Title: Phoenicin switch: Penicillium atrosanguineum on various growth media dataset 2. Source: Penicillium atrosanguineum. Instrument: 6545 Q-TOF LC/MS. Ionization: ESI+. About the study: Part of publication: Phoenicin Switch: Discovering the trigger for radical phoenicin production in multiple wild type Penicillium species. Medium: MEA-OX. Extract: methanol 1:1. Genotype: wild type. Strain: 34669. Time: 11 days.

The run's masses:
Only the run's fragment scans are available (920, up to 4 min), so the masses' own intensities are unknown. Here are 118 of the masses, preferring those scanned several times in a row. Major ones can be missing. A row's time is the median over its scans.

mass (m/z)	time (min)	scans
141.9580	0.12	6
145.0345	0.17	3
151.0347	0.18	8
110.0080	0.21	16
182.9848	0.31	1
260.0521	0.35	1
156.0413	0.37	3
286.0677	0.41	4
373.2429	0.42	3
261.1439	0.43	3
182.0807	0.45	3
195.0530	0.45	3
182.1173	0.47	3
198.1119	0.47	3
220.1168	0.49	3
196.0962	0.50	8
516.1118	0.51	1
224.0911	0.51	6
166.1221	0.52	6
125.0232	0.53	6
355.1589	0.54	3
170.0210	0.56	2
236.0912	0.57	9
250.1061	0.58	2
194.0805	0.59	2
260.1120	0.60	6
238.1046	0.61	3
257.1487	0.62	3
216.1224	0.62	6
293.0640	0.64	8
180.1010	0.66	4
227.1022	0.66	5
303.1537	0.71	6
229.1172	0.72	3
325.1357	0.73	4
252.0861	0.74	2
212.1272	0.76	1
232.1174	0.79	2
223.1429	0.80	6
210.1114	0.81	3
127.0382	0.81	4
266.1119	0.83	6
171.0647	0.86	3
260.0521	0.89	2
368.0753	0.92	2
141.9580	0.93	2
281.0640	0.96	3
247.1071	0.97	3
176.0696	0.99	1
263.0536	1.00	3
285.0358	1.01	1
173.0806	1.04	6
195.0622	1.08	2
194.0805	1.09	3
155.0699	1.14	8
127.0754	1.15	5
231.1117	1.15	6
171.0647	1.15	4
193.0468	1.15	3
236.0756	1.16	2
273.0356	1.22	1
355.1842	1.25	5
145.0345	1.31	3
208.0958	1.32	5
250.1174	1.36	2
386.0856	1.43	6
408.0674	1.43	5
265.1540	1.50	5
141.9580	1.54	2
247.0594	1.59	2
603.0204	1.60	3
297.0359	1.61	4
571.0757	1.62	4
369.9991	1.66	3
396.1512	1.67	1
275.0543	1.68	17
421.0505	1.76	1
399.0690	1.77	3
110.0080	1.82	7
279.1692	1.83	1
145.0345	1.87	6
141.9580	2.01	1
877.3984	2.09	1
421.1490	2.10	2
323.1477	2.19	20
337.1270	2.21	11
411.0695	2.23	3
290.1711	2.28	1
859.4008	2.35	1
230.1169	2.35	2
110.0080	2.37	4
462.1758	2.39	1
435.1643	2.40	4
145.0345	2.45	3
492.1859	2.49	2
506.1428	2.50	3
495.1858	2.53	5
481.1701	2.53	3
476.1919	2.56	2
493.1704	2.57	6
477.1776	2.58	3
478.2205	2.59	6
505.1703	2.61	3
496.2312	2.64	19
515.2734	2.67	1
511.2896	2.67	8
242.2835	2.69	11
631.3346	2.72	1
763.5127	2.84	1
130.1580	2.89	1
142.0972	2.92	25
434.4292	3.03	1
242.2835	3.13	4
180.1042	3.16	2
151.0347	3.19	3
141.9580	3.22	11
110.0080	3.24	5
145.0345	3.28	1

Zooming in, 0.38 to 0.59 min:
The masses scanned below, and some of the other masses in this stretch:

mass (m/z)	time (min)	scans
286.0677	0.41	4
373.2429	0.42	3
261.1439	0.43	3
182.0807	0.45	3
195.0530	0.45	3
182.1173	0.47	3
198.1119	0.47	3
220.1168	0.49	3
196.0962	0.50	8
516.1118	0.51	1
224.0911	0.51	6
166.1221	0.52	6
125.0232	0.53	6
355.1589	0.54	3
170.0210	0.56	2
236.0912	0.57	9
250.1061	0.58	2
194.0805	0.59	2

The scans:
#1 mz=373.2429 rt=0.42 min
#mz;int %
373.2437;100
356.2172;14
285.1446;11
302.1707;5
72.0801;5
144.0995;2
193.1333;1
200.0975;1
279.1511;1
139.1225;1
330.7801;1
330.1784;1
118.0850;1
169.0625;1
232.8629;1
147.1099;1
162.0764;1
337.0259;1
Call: Ion formula probably C17H33N4O5+. Estimated probability 0.78.
Fragment ions:
- 72.0801 C4H10N+
- 118.0850 C5H12NO2+
- 139.1225 C8H15N2+
- 162.0764 C6H12NO4+
- 193.1333 C11H17N2O+
- 285.1446 C13H21N2O5+
- 302.1707 C13H24N3O5+
- 356.2172 C17H30N3O5+
- 373.2437 precursor

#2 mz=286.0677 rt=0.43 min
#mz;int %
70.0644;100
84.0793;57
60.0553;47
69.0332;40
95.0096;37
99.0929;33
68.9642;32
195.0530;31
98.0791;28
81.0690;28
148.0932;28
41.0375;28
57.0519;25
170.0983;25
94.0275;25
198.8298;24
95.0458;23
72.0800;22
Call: Small ions: 84.0793 C5H10N+, 72.0800 C4H10N+, 70.0644 C4H8N+, 41.0375 C3H5+. No confident formula. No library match.

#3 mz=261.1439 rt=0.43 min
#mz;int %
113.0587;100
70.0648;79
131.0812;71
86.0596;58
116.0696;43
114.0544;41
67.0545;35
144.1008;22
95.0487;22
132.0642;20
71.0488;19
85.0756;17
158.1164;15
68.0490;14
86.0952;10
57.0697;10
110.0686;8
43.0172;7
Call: [M+H]+ of C11H20N2O5, probably CC(=CC(=O)N(O)CCCC(N)C(=O)O)CCO. Estimated probability 0.76. Likely class: Carboxylic acids and derivatives.
Fragment ions:
- 43.0172 C2H3O+
- 57.0697 C4H9+
- 67.0545 C5H7+
- 68.0490 C4H6N+
- 70.0648 C4H8N+
- 71.0488 C4H7O+
- 85.0756 C4H9N2+
- 86.0596 C4H8NO+
- 86.0952 C5H12N+
- 95.0487 C6H7O+
- 113.0587 C6H9O2+ from *C(=O)C=C(C)CCO
- 114.0544 C5H8NO2+
- 116.0696 C5H10NO2+ from *CCCC(N)C(=O)O
- 131.0812 C5H11N2O2+
- 132.0642 C5H10NO3+
- 144.1008 C7H14NO2+
- 158.1164 C8H16NO2+
Ranked candidates for C11H20N2O5 [M+H]+:
- 76% CC(=CC(=O)N(O)CCCC(N)C(=O)O)CCO
- 24% something else

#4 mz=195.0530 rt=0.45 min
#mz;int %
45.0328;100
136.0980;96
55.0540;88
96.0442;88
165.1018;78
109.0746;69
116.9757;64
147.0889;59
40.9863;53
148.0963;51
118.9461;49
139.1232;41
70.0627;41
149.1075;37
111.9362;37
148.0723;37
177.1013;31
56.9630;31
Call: Ion formula probably C7H12KN2O2+. Another ion of the same compound would help confirm this. Some main peaks are unassigned, so the spectrum may be mixed.

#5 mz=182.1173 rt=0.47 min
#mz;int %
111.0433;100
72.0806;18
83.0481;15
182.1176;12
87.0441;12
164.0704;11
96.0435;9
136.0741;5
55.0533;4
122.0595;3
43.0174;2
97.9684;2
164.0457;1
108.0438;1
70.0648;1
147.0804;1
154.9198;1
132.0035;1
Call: C10H16NO2+; most likely C10H15NO2 as [M+H]+. No structure assigned. Estimated probability 0.83.
Fragment ions:
- 55.0533 C4H7+
- 72.0806 C4H10N+
- 83.0481 C5H7O+
- 87.0441 C4H7O2+
- 96.0435 C5H6NO+
- 111.0433 C6H7O2+
- 136.0741 C8H10NO+
- 182.1176 precursor
Ranked candidates for C10H15NO2 [M+H]+:
- 18% 5-(1-Pyrrolidinylmethyl)-2-furanmethanol, OCc1ccc(CN2CCCC2)o1
- 14% [5-[(but-3-enylamino)methyl]furan-2-yl]methanol, C=CCCNCc1ccc(CO)o1
- 68% something else

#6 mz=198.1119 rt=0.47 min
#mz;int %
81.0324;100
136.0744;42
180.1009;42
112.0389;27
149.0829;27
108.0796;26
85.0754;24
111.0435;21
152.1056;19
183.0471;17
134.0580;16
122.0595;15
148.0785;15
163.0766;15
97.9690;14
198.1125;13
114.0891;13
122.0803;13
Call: C10H16NO3+; most likely C10H15NO3 as [M+H]+. No structure assigned. Estimated probability 0.84.
Fragment ions:
- 81.0324 C5H5O+
- 108.0796 C7H10N+
- 111.0435 C6H7O2+
- 112.0389 C5H6NO2+
- 122.0595 C7H8NO+
- 122.0803 C4H12NO3+
- 134.0580 C8H8NO+
- 136.0744 C8H10NO+
- 152.1056 C9H14NO+
- 163.0766 C10H11O2+
- 180.1009 C10H14NO2+
- 198.1125 precursor
Ranked candidates for C10H15NO3 [M+H]+:
- 33% 2-(furan-2-ylmethylamino)-3-methylbutanoic acid, CC(C)C(NCc1ccco1)C(=O)O
- 67% something else

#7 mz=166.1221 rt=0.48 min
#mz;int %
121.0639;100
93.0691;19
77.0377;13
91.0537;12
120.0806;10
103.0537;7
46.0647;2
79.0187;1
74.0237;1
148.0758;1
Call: Composition C10H16NO+; not identified further. Estimated probability 1.00.
Fragment ions:
- 77.0377 C6H5+
- 91.0537 C7H7+
- 93.0691 C7H9+
- 103.0537 C8H7+
- 120.0806 C8H10N+
- 121.0639 C8H9O+

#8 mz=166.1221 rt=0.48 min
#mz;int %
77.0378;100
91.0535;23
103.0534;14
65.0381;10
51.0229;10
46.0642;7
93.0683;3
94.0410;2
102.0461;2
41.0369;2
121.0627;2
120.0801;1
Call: Composition C10H16NO+; not identified further. Estimated probability 1.00.
Fragment ions:
- 46.0642 C2H8N+
- 51.0229 C4H3+
- 65.0381 C5H5+
- 77.0378 C6H5+
- 91.0535 C7H7+
- 103.0534 C8H7+

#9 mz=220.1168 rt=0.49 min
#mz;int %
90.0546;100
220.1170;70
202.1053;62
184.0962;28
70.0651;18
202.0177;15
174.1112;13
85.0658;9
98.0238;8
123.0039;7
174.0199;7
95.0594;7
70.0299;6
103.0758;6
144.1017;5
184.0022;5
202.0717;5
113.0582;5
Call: [M+H]+ of C9H17NO5. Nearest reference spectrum pantothenic acid, CC(C)(CO)C(O)C(=O)NCCC(=O)O; the fit is partial, so an isomer is as likely.
Fragment ions:
- 85.0658 C5H9O+
- 90.0546 C3H8NO2+
- 98.0238 C4H4NO2+
- 103.0758 C5H11O2+
- 174.1112 C8H16NO3+
- 184.0962 C9H14NO3+
- 202.1053 C9H16NO4+
- 220.1170 precursor

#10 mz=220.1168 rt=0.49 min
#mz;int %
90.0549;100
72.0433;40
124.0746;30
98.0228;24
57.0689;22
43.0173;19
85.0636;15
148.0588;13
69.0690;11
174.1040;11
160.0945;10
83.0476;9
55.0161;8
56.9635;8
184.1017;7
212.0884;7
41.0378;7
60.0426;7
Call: C9H17NO5, [M+H]+: pantothenic acid or an isomer (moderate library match). CC(C)(CO)C(O)C(=O)NCCC(=O)O.
Fragment ions:
- 41.0378 C3H5+
- 43.0173 C2H3O+
- 55.0161 C3H3O+
- 57.0689 C4H9+
- 69.0690 C5H9+
- 72.0433 C3H6NO+
- 83.0476 C5H7O+
- 85.0636 C5H9O+
- 90.0549 C3H8NO2+
- 98.0228 C4H4NO2+
- 124.0746 C7H10NO+

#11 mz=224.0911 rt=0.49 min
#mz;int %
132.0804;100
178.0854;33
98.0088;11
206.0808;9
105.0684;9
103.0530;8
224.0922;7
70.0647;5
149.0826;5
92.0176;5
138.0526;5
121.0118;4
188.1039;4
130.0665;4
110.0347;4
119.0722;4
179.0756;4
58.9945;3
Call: C11H14NO4+; most likely C11H13NO4 as [M+H]+. No structure assigned. Estimated probability 0.84.
Fragment ions:
- 70.0647 C4H8N+
- 103.0530 C8H7+
- 105.0684 C8H9+
- 130.0665 C9H8N+
- 132.0804 C9H10N+
- 178.0854 C10H12NO2+
- 206.0808 C11H12NO3+
- 224.0922 precursor

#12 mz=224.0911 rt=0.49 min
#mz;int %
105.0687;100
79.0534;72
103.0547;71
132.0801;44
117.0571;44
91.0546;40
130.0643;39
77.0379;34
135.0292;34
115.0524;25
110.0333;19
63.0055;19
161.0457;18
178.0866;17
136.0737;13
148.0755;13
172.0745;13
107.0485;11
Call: C11H14NO4+; most likely C11H13NO4 as [M+H]+. No structure assigned. Estimated probability 0.98.
Fragment ions:
- 77.0379 C6H5+
- 79.0534 C6H7+
- 91.0546 C7H7+
- 103.0547 C8H7+
- 105.0687 C8H9+
- 107.0485 C7H7O+
- 115.0524 C9H7+
- 130.0643 C9H8N+
- 132.0801 C9H10N+
- 136.0737 C8H10NO+
- 148.0755 C9H10NO+
- 178.0866 C10H12NO2+

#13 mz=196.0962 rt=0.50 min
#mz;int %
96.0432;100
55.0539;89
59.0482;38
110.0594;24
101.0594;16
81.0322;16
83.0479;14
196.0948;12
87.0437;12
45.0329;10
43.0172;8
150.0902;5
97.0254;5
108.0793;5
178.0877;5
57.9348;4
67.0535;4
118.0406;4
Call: Composition C10H14NO3+; not identified further. Estimated probability 0.99.
Fragment ions:
- 43.0172 C2H3O+
- 45.0329 C2H5O+
- 55.0539 C4H7+
- 59.0482 C3H7O+
- 81.0322 C5H5O+
- 83.0479 C5H7O+
- 87.0437 C4H7O2+
- 96.0432 C5H6NO+
- 101.0594 C5H9O2+
- 108.0793 C7H10N+
- 110.0594 C6H8NO+
- 150.0902 C9H12NO+
- 178.0877 C10H12NO2+
- 196.0948 precursor
Ranked candidates for C10H13NO3 [M+H]+:
- 13% 5-(4-oxo-1-pyridinyl)pentanoic acid, O=C(O)CCCCn1ccc(=O)cc1
- 3% O=C([O-])CCCC[n+]1cccc(O)c1 (in silico)
- 84% something else

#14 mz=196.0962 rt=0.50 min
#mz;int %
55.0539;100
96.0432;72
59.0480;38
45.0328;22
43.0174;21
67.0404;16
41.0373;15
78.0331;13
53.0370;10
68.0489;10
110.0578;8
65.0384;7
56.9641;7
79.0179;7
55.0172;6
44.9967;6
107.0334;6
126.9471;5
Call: C10H14NO3+; most likely C10H13NO3 as [M+H]+. No structure assigned. Estimated probability 0.81.
Fragment ions:
- 41.0373 C3H5+
- 43.0174 C2H3O+
- 44.9967 CHO2+
- 45.0328 C2H5O+
- 53.0370 C4H5+
- 55.0172 C3H3O+
- 55.0539 C4H7+
- 59.0480 C3H7O+
- 65.0384 C5H5+
- 68.0489 C4H6N+
- 78.0331 C5H4N+
- 79.0179 C5H3O+
- 96.0432 C5H6NO+

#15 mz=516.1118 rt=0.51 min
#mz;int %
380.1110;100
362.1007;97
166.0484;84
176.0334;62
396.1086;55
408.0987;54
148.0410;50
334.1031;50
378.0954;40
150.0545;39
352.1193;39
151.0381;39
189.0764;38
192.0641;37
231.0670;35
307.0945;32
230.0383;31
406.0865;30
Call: Tentative formulas, best first: C28H22NO7S+, score 0.14. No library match.

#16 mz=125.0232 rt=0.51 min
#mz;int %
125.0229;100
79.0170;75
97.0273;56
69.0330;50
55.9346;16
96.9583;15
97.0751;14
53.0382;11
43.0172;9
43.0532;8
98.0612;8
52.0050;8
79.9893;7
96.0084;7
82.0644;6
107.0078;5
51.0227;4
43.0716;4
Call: Composition C6H5O3+; not identified further. This scan alone may not settle the call. Estimated probability 0.98.
Fragment ions:
- 43.0172 C2H3O+
- 51.0227 C4H3+
- 53.0382 C4H5+
- 69.0330 C4H5O+
- 79.0170 C5H3O+
- 97.0273 C5H5O2+
- 125.0229 precursor
Ranked candidates for C6H4O3 [M+H]+:
- 10% 2-oxopyran-4-carbaldehyde, O=Cc1ccoc(=O)c1
- 6% oxepine-2,7-dione, O=c1ccccc(=O)o1
- 4% 1H-furo[3,4-c]furan-3-one, O=C1OCc2cocc21
- 3% 2,5-Furandicarboxaldehyde, O=Cc1ccc(C=O)o1
- 77% something else

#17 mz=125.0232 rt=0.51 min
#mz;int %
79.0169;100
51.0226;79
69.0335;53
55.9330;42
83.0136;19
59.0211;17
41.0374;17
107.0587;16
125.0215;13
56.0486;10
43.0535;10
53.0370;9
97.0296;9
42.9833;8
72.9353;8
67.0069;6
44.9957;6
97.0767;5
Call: C6H5O3+; most likely C6H4O3 as [M+H]+. No structure assigned. Estimated probability 0.72.
Fragment ions:
- 41.0374 C3H5+
- 44.9957 CHO2+
- 51.0226 C4H3+
- 53.0370 C4H5+
- 69.0335 C4H5O+
- 79.0169 C5H3O+
- 83.0136 C4H3O2+
- 97.0296 C5H5O2+
- 125.0215 precursor
Ranked candidates for C6H4O3 [M+H]+:
- 11% 2-oxopyran-4-carbaldehyde, O=Cc1ccoc(=O)c1
- 6% oxepine-2,7-dione, O=c1ccccc(=O)o1
- 4% 1H-furo[3,4-c]furan-3-one, O=C1OCc2cocc21
- 4% 2,5-Furandicarboxaldehyde, O=Cc1ccc(C=O)o1
- 75% something else

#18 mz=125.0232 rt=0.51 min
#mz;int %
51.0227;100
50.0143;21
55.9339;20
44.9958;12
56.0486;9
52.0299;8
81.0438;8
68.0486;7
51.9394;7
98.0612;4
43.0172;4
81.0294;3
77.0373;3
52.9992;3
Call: Composition C6H5O3+; not identified further. Estimated probability 1.00.
Fragment ions:
- 44.9958 CHO2+
- 51.0227 C4H3+
Ranked candidates:
- 36% oxepine-2,7-dione, O=c1ccccc(=O)o1 as [M+H]+
- 8% 1H-furo[3,4-c]furan-3-one, O=C1OCc2cocc21 as [M+H]+
- 6% 2-oxopyran-4-carbaldehyde, O=Cc1ccoc(=O)c1 as [M+H]+
- 5% pyrylium-2-carboxylic acid, O=C(O)c1cccc[o+]1 as [M]+
- 45% something else

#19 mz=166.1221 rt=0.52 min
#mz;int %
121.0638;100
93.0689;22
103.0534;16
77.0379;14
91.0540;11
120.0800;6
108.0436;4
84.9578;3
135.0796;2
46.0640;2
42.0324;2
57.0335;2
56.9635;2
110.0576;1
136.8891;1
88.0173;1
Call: Composition C10H16NO+; not identified further. Estimated probability 1.00.
Fragment ions:
- 77.0379 C6H5+
- 91.0540 C7H7+
- 93.0689 C7H9+
- 103.0534 C8H7+
- 120.0800 C8H10N+
- 121.0638 C8H9O+

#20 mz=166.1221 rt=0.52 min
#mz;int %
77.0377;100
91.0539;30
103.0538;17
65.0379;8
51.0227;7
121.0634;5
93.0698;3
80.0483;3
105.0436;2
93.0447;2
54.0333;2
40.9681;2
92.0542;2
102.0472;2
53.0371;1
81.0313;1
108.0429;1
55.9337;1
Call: Composition C10H16NO+; not identified further. Estimated probability 1.00. Likely class: Benzene and substituted derivatives.
Fragment ions:
- 51.0227 C4H3+
- 65.0379 C5H5+
- 77.0377 C6H5+
- 91.0539 C7H7+
- 103.0538 C8H7+
- 121.0634 C8H9O+

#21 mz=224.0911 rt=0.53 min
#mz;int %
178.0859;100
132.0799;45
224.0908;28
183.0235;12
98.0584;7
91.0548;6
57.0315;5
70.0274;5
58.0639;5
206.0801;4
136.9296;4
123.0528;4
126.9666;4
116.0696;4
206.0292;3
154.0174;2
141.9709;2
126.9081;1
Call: C11H14NO4+; most likely C11H13NO4 as [M+H]+. No structure assigned. Estimated probability 0.92.
Fragment ions:
- 57.0315 C3H5O+
- 58.0639 C3H8N+
- 70.0274 C3H4NO+
- 91.0548 C7H7+
- 98.0584 C5H8NO+
- 132.0799 C9H10N+
- 178.0859 C10H12NO2+
- 206.0801 C11H12NO3+
- 224.0908 precursor

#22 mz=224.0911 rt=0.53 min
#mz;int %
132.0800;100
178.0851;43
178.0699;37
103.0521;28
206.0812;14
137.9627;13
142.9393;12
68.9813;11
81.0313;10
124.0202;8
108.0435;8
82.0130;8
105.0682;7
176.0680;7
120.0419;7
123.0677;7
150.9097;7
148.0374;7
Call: C11H14NO4+; most likely C11H13NO4 as [M+H]+. No structure assigned. Estimated probability 0.83.
Fragment ions:
- 103.0521 C8H7+
- 105.0682 C8H9+
- 108.0435 C6H6NO+
- 132.0800 C9H10N+
- 148.0374 C8H6NO2+
- 176.0680 C10H10NO2+
- 178.0851 C10H12NO2+
- 206.0812 C11H12NO3+

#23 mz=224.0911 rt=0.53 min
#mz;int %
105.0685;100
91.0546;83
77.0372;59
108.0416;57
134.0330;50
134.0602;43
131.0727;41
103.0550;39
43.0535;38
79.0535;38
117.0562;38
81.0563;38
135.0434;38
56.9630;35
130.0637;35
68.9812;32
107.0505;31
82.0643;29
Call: C11H14NO4+; most likely C11H13NO4 as [M+H]+. No structure assigned. Estimated probability 0.84.
Fragment ions:
- 43.0535 C3H7+
- 77.0372 C6H5+
- 79.0535 C6H7+
- 82.0643 C5H8N+
- 91.0546 C7H7+
- 103.0550 C8H7+
- 105.0685 C8H9+
- 107.0505 C7H7O+
- 130.0637 C9H8N+
- 134.0602 C8H8NO+
- 135.0434 C8H7O2+
Ranked candidates for C11H13NO4 [M+H]+:
- 5% 4-(carboxymethyl)phenylalanine, NC(Cc1ccc(CC(=O)O)cc1)C(=O)O
- 5% O=C(O)C1CC2=C(C=C3OCOC3C2)CN1
- 90% something else

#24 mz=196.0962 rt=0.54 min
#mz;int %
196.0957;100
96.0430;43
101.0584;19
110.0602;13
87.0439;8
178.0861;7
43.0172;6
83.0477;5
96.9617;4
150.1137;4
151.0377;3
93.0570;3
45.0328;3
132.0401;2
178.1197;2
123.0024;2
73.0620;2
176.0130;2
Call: C10H14NO3+; most likely C10H13NO3 as [M+H]+. No structure assigned. Estimated probability 0.84.
Fragment ions:
- 43.0172 C2H3O+
- 45.0328 C2H5O+
- 83.0477 C5H7O+
- 87.0439 C4H7O2+
- 96.0430 C5H6NO+
- 101.0584 C5H9O2+
- 110.0602 C6H8NO+
- 151.0377 C8H7O3+
- 178.0861 C10H12NO2+
- 196.0957 precursor
Ranked candidates for C10H13NO3 [M+H]+:
- 11% CC(CN=Cc1ccco1)CC(=O)O (in silico)
- 89% something else

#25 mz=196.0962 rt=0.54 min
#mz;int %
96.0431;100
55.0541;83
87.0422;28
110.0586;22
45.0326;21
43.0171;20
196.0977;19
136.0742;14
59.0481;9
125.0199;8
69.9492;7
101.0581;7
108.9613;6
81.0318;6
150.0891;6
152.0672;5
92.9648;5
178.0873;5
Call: Composition C10H14NO3+; not identified further. Estimated probability 0.99.
Fragment ions:
- 43.0171 C2H3O+
- 45.0326 C2H5O+
- 55.0541 C4H7+
- 59.0481 C3H7O+
- 81.0318 C5H5O+
- 87.0422 C4H7O2+
- 96.0431 C5H6NO+
- 101.0581 C5H9O2+
- 110.0586 C6H8NO+
- 136.0742 C8H10NO+
- 150.0891 C9H12NO+
- 178.0873 C10H12NO2+
- 196.0977 precursor

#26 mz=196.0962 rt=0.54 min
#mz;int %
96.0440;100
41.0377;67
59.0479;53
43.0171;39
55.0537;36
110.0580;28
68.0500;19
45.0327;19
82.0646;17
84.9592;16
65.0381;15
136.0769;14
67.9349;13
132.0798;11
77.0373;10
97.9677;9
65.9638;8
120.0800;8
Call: C10H14NO3+; most likely C10H13NO3 as [M+H]+. No structure assigned. Estimated probability 0.82.
Fragment ions:
- 41.0377 C3H5+
- 43.0171 C2H3O+
- 45.0327 C2H5O+
- 55.0537 C4H7+
- 59.0479 C3H7O+
- 65.0381 C5H5+
- 68.0500 C4H6N+
- 77.0373 C6H5+
- 82.0646 C5H8N+
- 96.0440 C5H6NO+
- 110.0580 C6H8NO+
- 120.0800 C8H10N+
- 132.0798 C9H10N+
- 136.0769 C8H10NO+

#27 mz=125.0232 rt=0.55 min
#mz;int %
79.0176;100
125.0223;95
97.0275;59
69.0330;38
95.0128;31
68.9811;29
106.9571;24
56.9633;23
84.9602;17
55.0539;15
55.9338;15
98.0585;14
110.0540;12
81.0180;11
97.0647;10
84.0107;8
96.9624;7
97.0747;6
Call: C6H5O3+; most likely C6H4O3 as [M+H]+. No structure assigned. Estimated probability 0.88.
Fragment ions:
- 69.0330 C4H5O+
- 79.0176 C5H3O+
- 95.0128 C5H3O2+
- 97.0275 C5H5O2+
- 125.0223 precursor

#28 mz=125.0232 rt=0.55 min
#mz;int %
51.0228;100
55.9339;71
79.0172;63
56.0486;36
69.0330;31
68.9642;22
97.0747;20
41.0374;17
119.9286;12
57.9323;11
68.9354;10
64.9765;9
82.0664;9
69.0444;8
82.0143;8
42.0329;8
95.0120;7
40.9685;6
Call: Composition C6H5O3+; not identified further. This scan alone may not settle the call. Estimated probability 0.98.
Fragment ions:
- 41.0374 C3H5+
- 51.0228 C4H3+
- 69.0330 C4H5O+
- 79.0172 C5H3O+
- 95.0120 C5H3O2+
Ranked candidates:
- 33% oxepine-2,7-dione, O=c1ccccc(=O)o1 as [M+H]+
- 7% 1H-furo[3,4-c]furan-3-one, O=C1OCc2cocc21 as [M+H]+
- 5% 2-oxopyran-4-carbaldehyde, O=Cc1ccoc(=O)c1 as [M+H]+
- 5% pyrylium-2-carboxylic acid, O=C(O)c1cccc[o+]1 as [M]+
- 50% something else

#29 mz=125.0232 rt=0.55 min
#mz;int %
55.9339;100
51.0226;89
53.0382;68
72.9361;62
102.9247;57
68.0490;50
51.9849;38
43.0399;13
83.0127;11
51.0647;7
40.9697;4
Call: C6H5O3+; most likely C6H4O3 as [M+H]+. No structure assigned. Some main peaks are unassigned, so the spectrum may be mixed.

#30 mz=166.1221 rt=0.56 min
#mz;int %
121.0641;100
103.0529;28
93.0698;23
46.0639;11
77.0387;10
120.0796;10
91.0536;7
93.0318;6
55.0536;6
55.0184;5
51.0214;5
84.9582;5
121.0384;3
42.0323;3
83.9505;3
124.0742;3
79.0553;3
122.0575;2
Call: Composition C10H16NO+; not identified further. Estimated probability 1.00.
Fragment ions:
- 46.0639 C2H8N+
- 51.0214 C4H3+
- 55.0184 C3H3O+
- 55.0536 C4H7+
- 77.0387 C6H5+
- 91.0536 C7H7+
- 93.0318 C6H5O+
- 93.0698 C7H9+
- 103.0529 C8H7+
- 120.0796 C8H10N+
- 121.0641 C8H9O+

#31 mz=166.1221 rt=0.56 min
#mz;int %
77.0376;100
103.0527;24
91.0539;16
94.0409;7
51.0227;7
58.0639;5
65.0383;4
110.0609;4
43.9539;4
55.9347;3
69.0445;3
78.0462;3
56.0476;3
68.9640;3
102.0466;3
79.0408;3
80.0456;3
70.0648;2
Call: Composition C10H16NO+; not identified further. Estimated probability 1.00.
Fragment ions:
- 51.0227 C4H3+
- 58.0639 C3H8N+
- 65.0383 C5H5+
- 77.0376 C6H5+
- 91.0539 C7H7+
- 103.0527 C8H7+

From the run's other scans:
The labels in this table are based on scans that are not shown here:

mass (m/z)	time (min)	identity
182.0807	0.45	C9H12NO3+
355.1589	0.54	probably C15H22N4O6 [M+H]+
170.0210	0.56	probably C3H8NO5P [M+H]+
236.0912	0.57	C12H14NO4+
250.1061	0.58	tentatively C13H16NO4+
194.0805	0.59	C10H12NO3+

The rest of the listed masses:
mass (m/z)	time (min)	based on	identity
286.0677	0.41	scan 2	unknown
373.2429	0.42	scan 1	tentatively C17H33N4O5+
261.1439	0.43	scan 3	likely CC(=CC(=O)N(O)CCCC(N)C(=O)O)CCO, C11H20N2O5 [M+H]+
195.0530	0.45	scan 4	tentatively C7H12KN2O2+ (the spectrum may be mixed)
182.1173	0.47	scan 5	probably C10H15NO2 [M+H]+
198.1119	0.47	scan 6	probably C10H15NO3 [M+H]+
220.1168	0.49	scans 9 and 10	tentatively pantothenic acid or an isomer, C9H17NO5 [M+H]+
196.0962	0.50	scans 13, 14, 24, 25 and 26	probably C10H13NO3 [M+H]+
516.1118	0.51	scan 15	unknown
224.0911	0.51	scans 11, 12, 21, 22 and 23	probably C11H13NO4 [M+H]+
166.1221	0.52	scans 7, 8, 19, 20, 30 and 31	C10H16NO+
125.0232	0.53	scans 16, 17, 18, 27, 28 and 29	probably C6H4O3 [M+H]+